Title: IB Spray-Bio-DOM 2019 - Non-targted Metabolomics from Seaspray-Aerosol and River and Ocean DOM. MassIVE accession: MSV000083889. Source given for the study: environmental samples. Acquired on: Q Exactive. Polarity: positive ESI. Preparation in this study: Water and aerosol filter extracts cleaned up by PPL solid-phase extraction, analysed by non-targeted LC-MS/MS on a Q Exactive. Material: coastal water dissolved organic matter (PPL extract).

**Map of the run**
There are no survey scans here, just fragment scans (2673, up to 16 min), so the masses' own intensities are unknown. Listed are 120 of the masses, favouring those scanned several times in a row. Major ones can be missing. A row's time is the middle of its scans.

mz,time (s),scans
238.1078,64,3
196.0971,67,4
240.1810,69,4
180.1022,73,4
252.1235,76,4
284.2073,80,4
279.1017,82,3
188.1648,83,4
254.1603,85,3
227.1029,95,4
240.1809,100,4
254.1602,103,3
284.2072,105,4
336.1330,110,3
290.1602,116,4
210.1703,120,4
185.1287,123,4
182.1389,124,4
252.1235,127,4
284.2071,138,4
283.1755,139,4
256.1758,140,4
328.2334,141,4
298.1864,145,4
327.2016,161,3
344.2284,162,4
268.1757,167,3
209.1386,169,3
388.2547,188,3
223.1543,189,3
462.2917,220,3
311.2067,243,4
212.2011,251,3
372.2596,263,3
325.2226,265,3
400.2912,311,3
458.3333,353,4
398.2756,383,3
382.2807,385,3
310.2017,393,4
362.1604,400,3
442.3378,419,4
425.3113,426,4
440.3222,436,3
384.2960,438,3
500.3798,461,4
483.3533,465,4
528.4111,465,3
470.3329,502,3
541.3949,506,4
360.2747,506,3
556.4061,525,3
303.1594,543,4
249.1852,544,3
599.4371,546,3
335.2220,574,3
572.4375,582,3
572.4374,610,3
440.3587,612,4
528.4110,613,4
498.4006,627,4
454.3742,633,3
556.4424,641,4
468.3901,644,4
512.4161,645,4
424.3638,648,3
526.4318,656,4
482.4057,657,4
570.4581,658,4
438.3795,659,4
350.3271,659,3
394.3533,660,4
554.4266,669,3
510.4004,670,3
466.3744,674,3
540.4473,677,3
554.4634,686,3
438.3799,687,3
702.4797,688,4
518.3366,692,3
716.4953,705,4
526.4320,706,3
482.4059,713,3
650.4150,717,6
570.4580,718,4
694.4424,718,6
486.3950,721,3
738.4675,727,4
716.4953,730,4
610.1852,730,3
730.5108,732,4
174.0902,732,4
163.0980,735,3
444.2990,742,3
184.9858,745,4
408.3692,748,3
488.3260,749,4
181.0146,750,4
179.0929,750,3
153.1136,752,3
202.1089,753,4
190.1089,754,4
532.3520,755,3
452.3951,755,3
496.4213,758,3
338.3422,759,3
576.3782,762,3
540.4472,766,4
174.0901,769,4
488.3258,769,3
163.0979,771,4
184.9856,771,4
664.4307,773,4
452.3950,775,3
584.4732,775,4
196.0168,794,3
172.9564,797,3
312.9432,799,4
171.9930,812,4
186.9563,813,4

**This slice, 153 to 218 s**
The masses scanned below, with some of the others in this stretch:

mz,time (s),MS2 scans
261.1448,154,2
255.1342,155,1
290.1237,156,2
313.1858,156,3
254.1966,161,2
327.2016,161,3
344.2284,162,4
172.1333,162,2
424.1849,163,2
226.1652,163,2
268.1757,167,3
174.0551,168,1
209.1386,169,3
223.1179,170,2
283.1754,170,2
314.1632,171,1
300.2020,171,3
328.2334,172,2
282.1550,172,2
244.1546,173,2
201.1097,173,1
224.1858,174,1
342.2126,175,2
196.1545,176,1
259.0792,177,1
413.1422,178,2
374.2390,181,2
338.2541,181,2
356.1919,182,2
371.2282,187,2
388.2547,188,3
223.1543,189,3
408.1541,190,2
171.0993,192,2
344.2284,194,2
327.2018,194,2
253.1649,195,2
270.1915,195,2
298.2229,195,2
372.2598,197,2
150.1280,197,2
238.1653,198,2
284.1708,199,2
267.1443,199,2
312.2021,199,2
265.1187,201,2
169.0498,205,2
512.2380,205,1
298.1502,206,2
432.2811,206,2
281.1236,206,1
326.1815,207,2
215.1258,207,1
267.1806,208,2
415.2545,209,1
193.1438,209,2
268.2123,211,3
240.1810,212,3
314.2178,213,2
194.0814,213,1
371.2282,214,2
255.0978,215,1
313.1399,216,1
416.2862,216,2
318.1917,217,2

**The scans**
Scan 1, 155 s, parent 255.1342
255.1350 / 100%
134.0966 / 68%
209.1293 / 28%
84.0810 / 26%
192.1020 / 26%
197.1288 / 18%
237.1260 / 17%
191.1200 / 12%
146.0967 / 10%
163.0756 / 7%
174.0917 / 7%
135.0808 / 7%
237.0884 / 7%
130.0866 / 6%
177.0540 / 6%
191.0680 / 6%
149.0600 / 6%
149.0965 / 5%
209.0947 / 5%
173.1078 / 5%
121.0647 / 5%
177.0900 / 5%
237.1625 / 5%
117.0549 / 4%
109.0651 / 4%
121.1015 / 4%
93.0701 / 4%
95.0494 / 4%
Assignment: C12H19N2O4+; most likely C12H18N2O4 as [M+H]+. No structure assigned. Confidence 0.93.
Peak formulas, by exact mass:
  255.1350 C12H19N2O4+ (precursor)
  209.1293 C11H17N2O2+ loss of CH2O2
  197.1288 C10H17N2O2+ loss of C2H2O2
  192.1020 C11H14NO2+ loss of CH5NO2
  177.0540 C10H9O3+
  174.0917 C11H12NO+
  173.1078 C11H13N2+
  163.0756 C10H11O2+ loss of C2H8N2O2
  149.0965 C10H13O+
  149.0600 C9H9O2+
  146.0967 C10H12N+
  135.0808 C9H11O+
  134.0966 C9H12N+
  130.0866 C6H12NO2+
  121.1015 C9H13+
  121.0647 C8H9O+
  117.0549 C5H9O3+
  109.0651 C7H9O+
  95.0494 C6H7O+
  93.0701 C7H9+
  84.0810 C5H10N+
Chance of each structure for C12H18N2O4 [M+H]+:
  0.09 pyrraline, NC(CCCCn1c(C=O)ccc1CO)C(=O)O
  0.05 NC(CCCCn1cccc1C(=O)CO)C(=O)O (in silico)
  0.86 not listed

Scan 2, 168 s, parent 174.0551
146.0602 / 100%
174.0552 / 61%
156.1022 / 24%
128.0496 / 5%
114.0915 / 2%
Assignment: C10H8NO2+; most likely C10H7NO2 as [M+H]+. No structure assigned. Confidence 0.96.
Peak formulas, by exact mass:
  174.0552 C10H8NO2+ (precursor)
  146.0602 C9H8NO+ loss of CO
  128.0496 C9H6N+ loss of CH2O2
Chance of each structure for C10H7NO2 [M+H]+:
  0.47 2-quinolinecarboxylic acid, O=C(O)c1ccc2ccccc2n1
  0.53 not listed

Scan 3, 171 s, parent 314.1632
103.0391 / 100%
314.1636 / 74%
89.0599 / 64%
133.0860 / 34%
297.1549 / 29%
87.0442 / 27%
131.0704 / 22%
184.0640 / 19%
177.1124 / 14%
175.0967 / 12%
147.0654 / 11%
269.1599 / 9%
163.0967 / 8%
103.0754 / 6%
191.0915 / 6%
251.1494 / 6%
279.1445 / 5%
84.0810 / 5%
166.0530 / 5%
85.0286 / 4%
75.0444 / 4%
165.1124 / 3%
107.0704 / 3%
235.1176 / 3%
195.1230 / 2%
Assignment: Best ion formula, uncertain: C12H28NO6S+. Confidence 0.82.
Peak formulas, by exact mass:
  314.1636 C12H28NO6S+ (precursor)
  251.1494 C11H23O6+ loss of CH5NS
  191.0915 C8H15O5+
  184.0640 C5H14NO4S+
  177.1124 C8H17O4+
  175.0967 C8H15O4+
  166.0530 C5H12NO3S+
  163.0967 C7H15O4+
  147.0654 C6H11O4+
  133.0860 C6H13O3+
  131.0704 C6H11O3+
  103.0754 C5H11O2+
  103.0391 C4H7O3+
  89.0599 C4H9O2+
  87.0442 C4H7O2+
  85.0286 C4H5O2+
  84.0810 C5H10N+
  75.0444 C3H7O2+

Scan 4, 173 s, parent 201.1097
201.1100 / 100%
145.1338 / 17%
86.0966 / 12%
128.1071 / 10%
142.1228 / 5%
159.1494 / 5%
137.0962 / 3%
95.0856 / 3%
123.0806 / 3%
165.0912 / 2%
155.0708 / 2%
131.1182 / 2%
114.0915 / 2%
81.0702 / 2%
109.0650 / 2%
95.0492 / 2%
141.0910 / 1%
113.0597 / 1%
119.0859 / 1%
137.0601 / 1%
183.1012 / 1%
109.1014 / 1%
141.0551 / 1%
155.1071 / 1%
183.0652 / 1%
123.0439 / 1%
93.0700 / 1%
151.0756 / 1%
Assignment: Fragments with one fitting formula: 155.0708 C8H11O3+, 141.0551 C7H9O3+, 131.1182 C6H15N2O+, 128.1071 C7H14NO+.

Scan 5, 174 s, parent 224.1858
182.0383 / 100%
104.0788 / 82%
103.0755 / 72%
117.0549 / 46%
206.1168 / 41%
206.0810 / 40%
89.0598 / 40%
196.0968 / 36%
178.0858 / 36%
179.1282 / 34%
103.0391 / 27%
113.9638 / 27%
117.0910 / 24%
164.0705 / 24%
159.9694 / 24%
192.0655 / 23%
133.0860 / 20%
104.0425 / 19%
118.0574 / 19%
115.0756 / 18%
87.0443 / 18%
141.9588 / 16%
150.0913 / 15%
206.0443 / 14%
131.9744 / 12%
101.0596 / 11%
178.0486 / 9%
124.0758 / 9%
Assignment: Ion formula C10H26NO4+; adduct and structure open. A better scan would help confirm this.

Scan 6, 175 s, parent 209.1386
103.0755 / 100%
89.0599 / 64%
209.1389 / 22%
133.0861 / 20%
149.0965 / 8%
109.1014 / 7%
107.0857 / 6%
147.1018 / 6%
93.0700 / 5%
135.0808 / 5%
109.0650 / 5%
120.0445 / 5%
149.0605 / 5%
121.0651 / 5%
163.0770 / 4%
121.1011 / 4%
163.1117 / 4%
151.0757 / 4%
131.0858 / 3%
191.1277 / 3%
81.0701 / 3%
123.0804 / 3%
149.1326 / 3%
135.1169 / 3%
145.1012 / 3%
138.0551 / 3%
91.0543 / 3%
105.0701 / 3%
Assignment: Likely COCCOCCOCCOCCO (C9H20O5, [M+H]+). Confidence 0.79.
Peak formulas, by exact mass:
  209.1389 C9H21O5+ (precursor)
  147.1018 C7H15O3+ loss of C2H6O2
  133.0861 C6H13O3+ loss of C3H8O2
  121.0651 C8H9O+
  109.1014 C8H13+
  109.0650 C7H9O+
  107.0857 C8H11+
  103.0755 C5H11O2+
  93.0700 C7H9+
  89.0599 C4H9O2+
Chance of each structure for C9H20O5 [M+H]+:
  0.79 COCCOCCOCCOCCO
  0.21 not listed

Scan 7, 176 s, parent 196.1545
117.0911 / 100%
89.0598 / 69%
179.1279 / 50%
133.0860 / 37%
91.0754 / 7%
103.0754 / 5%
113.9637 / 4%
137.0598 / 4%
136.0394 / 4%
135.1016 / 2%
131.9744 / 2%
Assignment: Likely 2-[2-(2-Ethoxyethoxy)ethoxy]ethanol, CCOCCOCCOCCO (C8H18O4, [M+NH4]+). Confidence 0.74.
Peak formulas, by exact mass:
  179.1279 C8H19O4+ loss of NH3
  133.0860 C6H13O3+
  117.0911 C6H13O2+
  103.0754 C5H11O2+
  91.0754 C4H11O2+
  89.0598 C4H9O2+
Chance of each structure for C8H18O4 [M+NH4]+:
  0.74 2-[2-(2-Ethoxyethoxy)ethoxy]ethanol, CCOCCOCCOCCO
  0.26 not listed

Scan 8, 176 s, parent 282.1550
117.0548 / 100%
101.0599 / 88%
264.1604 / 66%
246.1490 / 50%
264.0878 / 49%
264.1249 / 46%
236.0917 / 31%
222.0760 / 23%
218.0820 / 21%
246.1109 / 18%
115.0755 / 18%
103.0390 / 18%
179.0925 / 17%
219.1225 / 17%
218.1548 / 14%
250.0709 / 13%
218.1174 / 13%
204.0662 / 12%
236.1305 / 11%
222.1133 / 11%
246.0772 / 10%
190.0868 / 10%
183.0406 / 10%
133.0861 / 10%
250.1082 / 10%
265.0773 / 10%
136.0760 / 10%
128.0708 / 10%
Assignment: C11H24NO7+; most likely C11H20O7 as [M+NH4]+. No structure assigned.

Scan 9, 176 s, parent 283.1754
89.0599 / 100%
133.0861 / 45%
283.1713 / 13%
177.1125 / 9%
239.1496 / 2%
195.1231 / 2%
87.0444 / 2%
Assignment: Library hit: Hexaethylene glycol; C12H26O7; [M+H]+; OCCOCCOCCOCCOCCOCCO.
Peak formulas, by exact mass:
  239.1496 C10H23O6+ loss of C2H4O
  195.1231 C8H19O5+ loss of C4H8O2
  177.1125 C8H17O4+
  133.0861 C6H13O3+
  89.0599 C4H9O2+
  87.0444 C4H7O2+

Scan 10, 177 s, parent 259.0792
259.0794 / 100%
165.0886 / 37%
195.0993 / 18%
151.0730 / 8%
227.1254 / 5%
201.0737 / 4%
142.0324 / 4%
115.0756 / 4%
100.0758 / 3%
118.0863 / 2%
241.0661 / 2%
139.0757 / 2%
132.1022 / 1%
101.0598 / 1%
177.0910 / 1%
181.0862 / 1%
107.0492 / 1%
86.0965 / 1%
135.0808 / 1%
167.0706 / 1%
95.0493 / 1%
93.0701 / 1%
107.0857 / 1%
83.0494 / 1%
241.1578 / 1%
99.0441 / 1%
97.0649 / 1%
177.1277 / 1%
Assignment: C9H16NaO7+; most likely C9H16O7 as [M+Na]+. No structure assigned. This ion alone may not settle the call. Confidence 0.89.
Peak formulas, by exact mass:
  259.0794 C9H16NaO7+ (precursor)
  201.0737 C7H14NaO5+ loss of C2H2O2
  151.0730 C7H12NaO2+
  139.0757 C8H11O2+
  115.0756 C6H11O2+

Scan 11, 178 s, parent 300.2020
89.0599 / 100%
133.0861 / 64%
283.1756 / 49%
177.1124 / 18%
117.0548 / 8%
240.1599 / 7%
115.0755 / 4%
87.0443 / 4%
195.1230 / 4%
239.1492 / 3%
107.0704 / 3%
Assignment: Comes out with scan 9, and the two masses fit one molecule, C12H26O7, as [M+H]+ there and [M+NH4]+ here. Likely Hexaethylene glycol, OCCOCCOCCOCCOCCOCCO (C12H26O7, [M+NH4]+). Confidence 0.77.
Peak formulas, by exact mass:
  283.1756 C12H27O7+ loss of NH3
  133.0861 C6H13O3+
  117.0548 C5H9O3+
  115.0755 C6H11O2+
  89.0599 C4H9O2+
Chance of each structure for C12H26O7 [M+NH4]+:
  0.77 Hexaethylene glycol, OCCOCCOCCOCCOCCOCCO
  0.23 not listed

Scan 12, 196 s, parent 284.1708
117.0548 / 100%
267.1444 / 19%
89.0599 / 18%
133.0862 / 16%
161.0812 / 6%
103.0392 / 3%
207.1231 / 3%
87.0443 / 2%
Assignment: [M+NH4]+ of C11H22O7; best candidate, uncertain: COC(=O)COCCOCCOCCOCCO. Confidence 0.69.
Peak formulas, by exact mass:
  267.1444 C11H23O7+ loss of NH3
  133.0862 C6H13O3+
  117.0548 C5H9O3+
  89.0599 C4H9O2+
Chance of each structure for C11H22O7 [M+NH4]+:
  0.69 COC(=O)COCCOCCOCCOCCO
  0.31 not listed

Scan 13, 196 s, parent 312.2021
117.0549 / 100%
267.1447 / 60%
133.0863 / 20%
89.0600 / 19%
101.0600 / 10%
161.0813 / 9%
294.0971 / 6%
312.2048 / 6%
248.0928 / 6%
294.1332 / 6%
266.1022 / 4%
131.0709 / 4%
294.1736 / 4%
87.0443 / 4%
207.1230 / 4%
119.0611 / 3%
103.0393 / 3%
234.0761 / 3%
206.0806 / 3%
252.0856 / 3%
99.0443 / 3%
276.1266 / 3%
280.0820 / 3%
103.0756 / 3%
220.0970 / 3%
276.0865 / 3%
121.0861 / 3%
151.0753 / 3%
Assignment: C13H30NO7+; most likely C13H26O7 as [M+NH4]+. No structure assigned. Confidence 0.89.
Peak formulas, by exact mass:
  312.2048 C13H30NO7+ (precursor)
  267.1447 C11H23O7+ loss of C2H7N
  161.0813 C7H13O4+
  133.0863 C6H13O3+
  131.0709 C6H11O3+
  117.0549 C5H9O3+
  101.0600 C5H9O2+
  89.0600 C4H9O2+
  87.0443 C4H7O2+
Chance of each structure for C13H26O7 [M+NH4]+:
  0.08 CCOCCOCCOCCOCCOCC(=O)OC
  0.07 CCOC(=O)CCOCCOCCOCCOCCO
  0.85 not listed

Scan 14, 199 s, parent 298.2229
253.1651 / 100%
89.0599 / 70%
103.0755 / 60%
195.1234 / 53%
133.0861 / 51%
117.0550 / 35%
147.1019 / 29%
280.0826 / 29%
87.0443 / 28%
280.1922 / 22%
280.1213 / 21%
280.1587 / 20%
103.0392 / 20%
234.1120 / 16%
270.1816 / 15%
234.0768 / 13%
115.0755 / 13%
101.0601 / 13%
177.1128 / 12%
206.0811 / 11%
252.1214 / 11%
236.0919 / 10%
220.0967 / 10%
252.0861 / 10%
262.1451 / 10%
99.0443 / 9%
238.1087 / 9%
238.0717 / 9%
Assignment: C13H32NO6+; most likely C13H28O6 as [M+NH4]+. No structure assigned. Confidence 0.77.
Peak formulas, by exact mass:
  253.1651 C11H25O6+ loss of C2H7N
  195.1234 C8H19O5+
  147.1019 C7H15O3+
  133.0861 C6H13O3+
  117.0550 C5H9O3+
  115.0755 C6H11O2+
  103.0755 C5H11O2+
  103.0392 C4H7O3+
  101.0601 C5H9O2+
  99.0443 C5H7O2+
  89.0599 C4H9O2+
  87.0443 C4H7O2+

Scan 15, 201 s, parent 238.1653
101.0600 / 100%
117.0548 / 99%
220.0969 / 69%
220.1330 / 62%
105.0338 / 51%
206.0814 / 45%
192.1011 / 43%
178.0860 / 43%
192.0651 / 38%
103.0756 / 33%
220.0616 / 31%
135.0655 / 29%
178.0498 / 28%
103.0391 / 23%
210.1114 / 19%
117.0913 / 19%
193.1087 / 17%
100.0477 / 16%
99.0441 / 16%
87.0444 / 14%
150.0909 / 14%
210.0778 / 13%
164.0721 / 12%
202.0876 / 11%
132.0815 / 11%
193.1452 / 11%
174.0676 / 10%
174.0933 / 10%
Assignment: Ion formula C10H24NO5+; adduct and structure open. A better scan would help confirm this.

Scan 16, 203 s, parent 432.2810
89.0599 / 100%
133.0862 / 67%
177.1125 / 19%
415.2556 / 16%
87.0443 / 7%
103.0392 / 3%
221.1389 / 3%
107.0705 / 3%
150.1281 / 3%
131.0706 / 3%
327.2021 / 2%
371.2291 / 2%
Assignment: Likely Nonaethylene glycol, OCCOCCOCCOCCOCCOCCOCCOCCOCCO (C18H38O10, [M+NH4]+). Confidence 0.72.
Peak formulas, by exact mass:
  415.2556 C18H39O10+ loss of NH3
  177.1125 C8H17O4+
  133.0862 C6H13O3+
  89.0599 C4H9O2+
  87.0443 C4H7O2+
Chance of each structure for C18H38O10 [M+NH4]+:
  0.72 Nonaethylene glycol, OCCOCCOCCOCCOCCOCCOCCOCCOCCO
  0.28 not listed

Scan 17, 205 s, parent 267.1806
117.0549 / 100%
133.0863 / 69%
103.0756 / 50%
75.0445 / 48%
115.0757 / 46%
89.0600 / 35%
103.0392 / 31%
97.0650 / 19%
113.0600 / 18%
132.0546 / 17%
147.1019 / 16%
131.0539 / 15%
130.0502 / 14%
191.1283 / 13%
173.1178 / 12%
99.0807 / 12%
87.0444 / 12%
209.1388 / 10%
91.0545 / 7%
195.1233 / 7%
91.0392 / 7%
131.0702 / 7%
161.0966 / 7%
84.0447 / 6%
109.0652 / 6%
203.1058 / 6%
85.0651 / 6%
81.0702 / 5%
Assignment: C12H27O6+; most likely C12H26O6 as [M+H]+. No structure assigned. Confidence 0.86.
Peak formulas, by exact mass:
  209.1388 C9H21O5+ loss of C3H6O
  195.1233 C8H19O5+ loss of C4H8O
  191.1283 C9H19O4+ loss of C3H8O2
  173.1178 C9H17O3+
  147.1019 C7H15O3+
  133.0863 C6H13O3+
  131.0702 C6H11O3+
  117.0549 C5H9O3+
  115.0757 C6H11O2+
  113.0600 C6H9O2+
  109.0652 C7H9O+
  103.0756 C5H11O2+
  103.0392 C4H7O3+
  99.0807 C6H11O+
  97.0650 C6H9O+
  91.0545 C7H7+
  91.0392 C3H7O3+
  89.0600 C4H9O2+
  87.0444 C4H7O2+
  85.0651 C5H9O+
  81.0702 C6H9+
  75.0445 C3H7O2+
Chance of each structure for C12H26O6 [M+H]+:
  0.07 1-[2,3-bis(2-hydroxypropoxy)propoxy]propan-2-ol, CC(O)COCC(COCC(C)O)OCC(C)O
  0.07 3-[2,3-bis(3-hydroxypropoxy)propoxy]propan-1-ol, OCCCOCC(COCCCO)OCCCO
  0.86 not listed

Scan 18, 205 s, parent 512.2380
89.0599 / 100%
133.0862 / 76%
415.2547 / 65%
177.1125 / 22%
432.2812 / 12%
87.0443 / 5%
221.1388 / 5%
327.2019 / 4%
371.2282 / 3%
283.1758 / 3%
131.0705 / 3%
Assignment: Likely O=S(=O)(O)OCCOCCOCCOCCOCCOCCOCCOCCOCCO (C18H38O13S, [M+NH4]+). Confidence 0.72.
Peak formulas, by exact mass:
  415.2547 C18H39O10+ loss of H3NO3S
  221.1388 C10H21O5+
  177.1125 C8H17O4+
  133.0862 C6H13O3+
  89.0599 C4H9O2+
  87.0443 C4H7O2+
Chance of each structure for C18H38O13S [M+NH4]+:
  0.72 O=S(=O)(O)OCCOCCOCCOCCOCCOCCOCCOCCOCCO
  0.28 not listed

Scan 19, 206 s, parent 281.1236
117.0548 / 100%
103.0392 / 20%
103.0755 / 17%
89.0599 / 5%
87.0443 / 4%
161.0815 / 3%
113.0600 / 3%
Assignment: Ion formula C11H21O8+; adduct and structure open. Confidence 1.00.
Peak formulas, by exact mass:
  117.0548 C5H9O3+
  103.0755 C5H11O2+
  103.0392 C4H7O3+
  89.0599 C4H9O2+
  87.0443 C4H7O2+

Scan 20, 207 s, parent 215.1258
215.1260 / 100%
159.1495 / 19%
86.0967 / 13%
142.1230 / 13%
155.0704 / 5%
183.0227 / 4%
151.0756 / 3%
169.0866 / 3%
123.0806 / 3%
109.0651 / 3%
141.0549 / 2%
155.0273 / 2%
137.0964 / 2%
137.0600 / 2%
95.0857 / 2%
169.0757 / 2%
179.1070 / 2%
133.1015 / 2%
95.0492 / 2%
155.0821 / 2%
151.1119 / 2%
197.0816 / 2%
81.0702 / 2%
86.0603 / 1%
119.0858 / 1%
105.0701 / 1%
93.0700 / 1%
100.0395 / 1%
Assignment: Fragments with one fitting formula: 169.0866 C9H13O3+, 155.0821 C7H11N2O2+, 155.0704 C8H11O3+, 142.1230 C8H16NO+, 141.0549 C7H9O3+, 86.0967 C5H12N+.

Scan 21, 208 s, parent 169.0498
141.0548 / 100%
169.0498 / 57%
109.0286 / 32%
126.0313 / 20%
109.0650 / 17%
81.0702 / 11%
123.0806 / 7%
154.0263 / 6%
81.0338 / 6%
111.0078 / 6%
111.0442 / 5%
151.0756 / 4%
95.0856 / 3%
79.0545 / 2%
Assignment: C8H9O4+; most likely C8H8O4 as [M+H]+. No structure assigned. Confidence 0.82.
Peak formulas, by exact mass:
  169.0498 C8H9O4+ (precursor)
  141.0548 C7H9O3+ loss of CO
  126.0313 C6H6O3+•
  111.0442 C6H7O2+ loss of C2H2O2
  111.0078 C5H3O3+ loss of C3H6O
  109.0286 C6H5O2+ loss of C2H4O2
  81.0702 C6H9+ loss of C2O4
  81.0338 C5H5O+ loss of C3H4O3

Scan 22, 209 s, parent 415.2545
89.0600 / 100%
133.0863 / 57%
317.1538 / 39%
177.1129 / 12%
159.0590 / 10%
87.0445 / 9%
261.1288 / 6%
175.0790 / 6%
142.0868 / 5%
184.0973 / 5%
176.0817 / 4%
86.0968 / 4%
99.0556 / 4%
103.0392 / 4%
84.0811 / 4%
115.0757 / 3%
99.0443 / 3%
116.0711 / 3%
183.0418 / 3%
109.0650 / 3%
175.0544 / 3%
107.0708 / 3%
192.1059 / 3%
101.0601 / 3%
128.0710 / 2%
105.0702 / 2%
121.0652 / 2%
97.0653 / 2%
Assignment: Comes out with scan 16, and together they fit one molecule, C18H38O10, as [M+NH4]+ there and [M+H]+ here. [M+H]+ of C18H38O10; best candidate, uncertain: Nonaethylene glycol, OCCOCCOCCOCCOCCOCCOCCOCCOCCO. Confidence 0.57.
Peak formulas, by exact mass:
  177.1129 C8H17O4+
  133.0863 C6H13O3+
  89.0600 C4H9O2+
  87.0445 C4H7O2+
Chance of each structure for C18H38O10 [M+H]+:
  0.57 Nonaethylene glycol, OCCOCCOCCOCCOCCOCCOCCOCCOCCO
  0.43 not listed

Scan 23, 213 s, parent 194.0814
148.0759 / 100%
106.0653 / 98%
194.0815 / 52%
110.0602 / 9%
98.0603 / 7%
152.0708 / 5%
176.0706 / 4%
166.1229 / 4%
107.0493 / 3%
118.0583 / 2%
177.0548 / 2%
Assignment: Ion formula C10H12NO3+; adduct and structure open. Confidence 1.00.
Peak formulas, by exact mass:
  194.0815 C10H12NO3+ (precursor)
  152.0708 C8H10NO2+ loss of C2H2O
  148.0759 C9H10NO+ loss of CH2O2
  110.0602 C6H8NO+ loss of C4H4O2
  106.0653 C7H8N+ loss of C3H4O3
  98.0603 C5H8NO+ loss of C5H4O2

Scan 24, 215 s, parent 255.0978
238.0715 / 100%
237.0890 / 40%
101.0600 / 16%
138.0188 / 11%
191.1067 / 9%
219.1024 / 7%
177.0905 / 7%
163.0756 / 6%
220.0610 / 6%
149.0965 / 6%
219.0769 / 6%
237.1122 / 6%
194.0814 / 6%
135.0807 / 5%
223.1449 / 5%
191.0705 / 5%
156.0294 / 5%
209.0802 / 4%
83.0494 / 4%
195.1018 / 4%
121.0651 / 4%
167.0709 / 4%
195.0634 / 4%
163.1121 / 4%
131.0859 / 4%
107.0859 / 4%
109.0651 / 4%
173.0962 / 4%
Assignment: Best ion formula, uncertain: C11H15N2O5+. The call may need more than this one scan. Confidence 0.59.
Peak formulas, by exact mass:
  238.0715 C11H12NO5+ loss of NH3
  220.0610 C11H10NO4+ loss of H2O + NH3
  219.0769 C11H11N2O3+ loss of 2 H2O
  194.0814 C10H12NO3+ loss of CH3NO2
  167.0709 C9H11O3+ loss of C2H4N2O2
  163.0756 C10H11O2+ loss of CH4N2O3
  156.0294 C6H6NO4+ loss of C5H9NO
  149.0965 C10H13O+
  138.0188 C6H4NO3+
  135.0807 C9H11O+
  121.0651 C8H9O+
  101.0600 C5H9O2+
  83.0494 C5H7O+

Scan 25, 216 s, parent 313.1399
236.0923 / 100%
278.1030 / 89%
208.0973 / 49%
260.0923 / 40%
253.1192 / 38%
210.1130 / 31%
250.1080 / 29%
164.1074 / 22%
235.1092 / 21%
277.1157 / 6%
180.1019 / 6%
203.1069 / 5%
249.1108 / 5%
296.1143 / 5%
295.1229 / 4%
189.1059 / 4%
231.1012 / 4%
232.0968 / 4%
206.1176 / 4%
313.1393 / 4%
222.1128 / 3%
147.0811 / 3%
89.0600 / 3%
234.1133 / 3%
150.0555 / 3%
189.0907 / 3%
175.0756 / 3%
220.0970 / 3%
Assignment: Ion formula C14H21N2O6+; adduct and structure open. Confidence 0.99.
Peak formulas, by exact mass:
  313.1393 C14H21N2O6+ (precursor)
  296.1143 C14H18NO6+ loss of NH3
  278.1030 C14H16NO5+ loss of H2O + NH3
  260.0923 C14H14NO4+ loss of 2 H2O + NH3
  253.1192 C12H17N2O4+ loss of C2H4O2
  250.1080 C13H16NO4+ loss of CH5NO2
  236.0923 C12H14NO4+ loss of C2H7NO2
  210.1130 C11H16NO3+
  208.0973 C11H14NO3+
  203.1069 C13H15O2+
  180.1019 C10H14NO2+
  164.1074 C10H14NO+

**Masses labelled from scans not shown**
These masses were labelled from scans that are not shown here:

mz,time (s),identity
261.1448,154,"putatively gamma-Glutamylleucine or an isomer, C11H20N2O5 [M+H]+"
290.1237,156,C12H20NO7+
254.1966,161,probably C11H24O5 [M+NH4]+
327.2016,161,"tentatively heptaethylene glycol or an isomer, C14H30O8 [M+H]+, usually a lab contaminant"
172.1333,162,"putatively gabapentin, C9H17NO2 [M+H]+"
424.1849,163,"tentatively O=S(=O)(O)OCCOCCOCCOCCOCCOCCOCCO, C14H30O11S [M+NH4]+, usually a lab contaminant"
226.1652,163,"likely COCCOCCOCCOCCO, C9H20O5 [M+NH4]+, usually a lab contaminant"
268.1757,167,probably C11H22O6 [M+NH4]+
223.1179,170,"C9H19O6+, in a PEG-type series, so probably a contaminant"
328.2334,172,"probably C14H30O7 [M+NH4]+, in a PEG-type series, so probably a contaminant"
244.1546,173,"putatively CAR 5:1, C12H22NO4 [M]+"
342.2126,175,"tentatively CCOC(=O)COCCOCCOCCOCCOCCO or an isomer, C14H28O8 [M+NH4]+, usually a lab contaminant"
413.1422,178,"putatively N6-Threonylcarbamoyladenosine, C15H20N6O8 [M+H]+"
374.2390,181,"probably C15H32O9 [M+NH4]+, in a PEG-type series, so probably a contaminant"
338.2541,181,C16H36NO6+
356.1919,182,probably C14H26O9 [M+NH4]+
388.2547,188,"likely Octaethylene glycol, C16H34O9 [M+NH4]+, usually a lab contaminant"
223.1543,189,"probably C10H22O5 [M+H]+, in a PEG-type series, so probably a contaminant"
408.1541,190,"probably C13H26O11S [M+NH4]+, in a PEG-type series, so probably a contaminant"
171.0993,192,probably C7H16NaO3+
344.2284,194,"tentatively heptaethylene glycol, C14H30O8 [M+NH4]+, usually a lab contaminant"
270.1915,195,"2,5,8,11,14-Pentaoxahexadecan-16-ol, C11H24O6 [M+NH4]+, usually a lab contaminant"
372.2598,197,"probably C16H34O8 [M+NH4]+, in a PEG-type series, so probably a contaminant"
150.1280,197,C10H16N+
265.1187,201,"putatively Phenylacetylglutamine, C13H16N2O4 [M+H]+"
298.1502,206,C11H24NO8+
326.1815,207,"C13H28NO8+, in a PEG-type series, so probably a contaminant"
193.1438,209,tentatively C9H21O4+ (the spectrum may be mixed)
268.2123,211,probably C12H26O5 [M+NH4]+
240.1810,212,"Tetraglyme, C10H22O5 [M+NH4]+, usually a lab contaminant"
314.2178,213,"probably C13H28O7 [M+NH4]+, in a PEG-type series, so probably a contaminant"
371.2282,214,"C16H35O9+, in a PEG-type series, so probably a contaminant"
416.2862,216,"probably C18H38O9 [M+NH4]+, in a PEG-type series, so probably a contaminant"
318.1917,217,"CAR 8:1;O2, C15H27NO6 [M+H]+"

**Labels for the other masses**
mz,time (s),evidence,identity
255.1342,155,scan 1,probably C12H18N2O4 [M+H]+
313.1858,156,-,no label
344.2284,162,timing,"probably [M+NH4]+ of the molecule that gives 327.2016 (tentatively heptaethylene glycol or an isomer), usually a lab contaminant"
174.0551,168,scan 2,probably C10H7NO2 [M+H]+
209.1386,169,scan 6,"likely COCCOCCOCCOCCO, C9H20O5 [M+H]+, usually a lab contaminant"
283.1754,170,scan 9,"putatively Hexaethylene glycol, C12H26O7 [M+H]+, usually a lab contaminant"
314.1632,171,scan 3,tentatively C12H28NO6S+
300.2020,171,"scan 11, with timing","probably [M+NH4]+ of the molecule that gives 283.1754 (putatively Hexaethylene glycol), usually a lab contaminant"
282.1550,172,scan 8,probably C11H20O7 [M+NH4]+
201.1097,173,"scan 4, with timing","probably [M+Na]+ of the molecule that gives 196.1545 (likely 2-[2-(2-Ethoxyethoxy)ethoxy]ethanol), usually a lab contaminant"
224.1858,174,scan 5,probably C10H26NO4+
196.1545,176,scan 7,"likely 2-[2-(2-Ethoxyethoxy)ethoxy]ethanol, C8H18O4 [M+NH4]+, usually a lab contaminant"
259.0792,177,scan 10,probably C9H16O7 [M+Na]+
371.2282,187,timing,"probably [M+H]+ of the molecule that gives 388.2547 (likely Octaethylene glycol), usually a lab contaminant"
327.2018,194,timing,"probably [M+H]+ of the molecule that gives 344.2284 (tentatively heptaethylene glycol), usually a lab contaminant"
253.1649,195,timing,"probably [M+H]+ of the molecule that gives 270.1915 (2,5,8,11,14-Pentaoxahexadecan-16-ol), usually a lab contaminant"
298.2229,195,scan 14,probably C13H28O6 [M+NH4]+
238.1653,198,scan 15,probably C10H24NO5+
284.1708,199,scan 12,"tentatively COC(=O)COCCOCCOCCOCCO, C11H22O7 [M+NH4]+, usually a lab contaminant"
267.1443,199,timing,"probably [M+H]+ of the molecule that gives 284.1708 (tentatively COC(=O)COCCOCCOCCOCCO), usually a lab contaminant"
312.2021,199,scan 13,"probably C13H26O7 [M+NH4]+, in a PEG-type series, so probably a contaminant"
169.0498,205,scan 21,probably C8H8O4 [M+H]+
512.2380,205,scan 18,"likely O=S(=O)(O)OCCOCCOCCOCCOCCOCCOCCOCCOCCO, C18H38O13S [M+NH4]+, usually a lab contaminant"
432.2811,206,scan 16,"likely Nonaethylene glycol, C18H38O10 [M+NH4]+, usually a lab contaminant"
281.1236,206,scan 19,C11H21O8+
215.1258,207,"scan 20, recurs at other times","no label (perhaps background, or a peak's tail)"
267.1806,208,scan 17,"probably C12H26O6 [M+H]+, in a PEG-type series, so probably a contaminant"
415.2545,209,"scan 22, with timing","probably [M+H]+ of the molecule that gives 432.2811 (likely Nonaethylene glycol), usually a lab contaminant"
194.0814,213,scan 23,C10H12NO3+
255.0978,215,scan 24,tentatively C11H15N2O5+
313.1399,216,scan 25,C14H21N2O6+

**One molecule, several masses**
- At 161 s, 2 masses probably come from one molecule, tentatively heptaethylene glycol or an isomer (C14H30O8), usually a lab contaminant: 327.2016 [M+H]+ and 344.2284 [M+NH4]+.
- At 170 s, 2 masses probably come from one molecule, putatively Hexaethylene glycol (C12H26O7), usually a lab contaminant: 283.1754 [M+H]+ and 300.2020 [M+NH4]+.
- At 176 s, 2 masses probably come from one molecule, likely 2-[2-(2-Ethoxyethoxy)ethoxy]ethanol (C8H18O4), usually a lab contaminant: 196.1545 [M+NH4]+ and 201.1097 [M+Na]+.
- At 188 s, 2 masses probably come from one molecule, likely Octaethylene glycol (C16H34O9), usually a lab contaminant: 388.2547 [M+NH4]+ and 371.2282 [M+H]+.
- At 194 s, 2 masses probably come from one molecule, tentatively heptaethylene glycol (C14H30O8), usually a lab contaminant: 344.2284 [M+NH4]+ and 327.2018 [M+H]+.
- At 195 s, 2 masses probably come from one molecule, 2,5,8,11,14-Pentaoxahexadecan-16-ol (C11H24O6), usually a lab contaminant: 270.1915 [M+NH4]+ and 253.1649 [M+H]+.
- At 199 s, 2 masses probably come from one molecule, tentatively COC(=O)COCCOCCOCCOCCO (C11H22O7), usually a lab contaminant: 284.1708 [M+NH4]+ and 267.1443 [M+H]+.
- At 206 s, 2 masses probably come from one molecule, likely Nonaethylene glycol (C18H38O10), usually a lab contaminant: 432.2811 [M+NH4]+ and 415.2545 [M+H]+.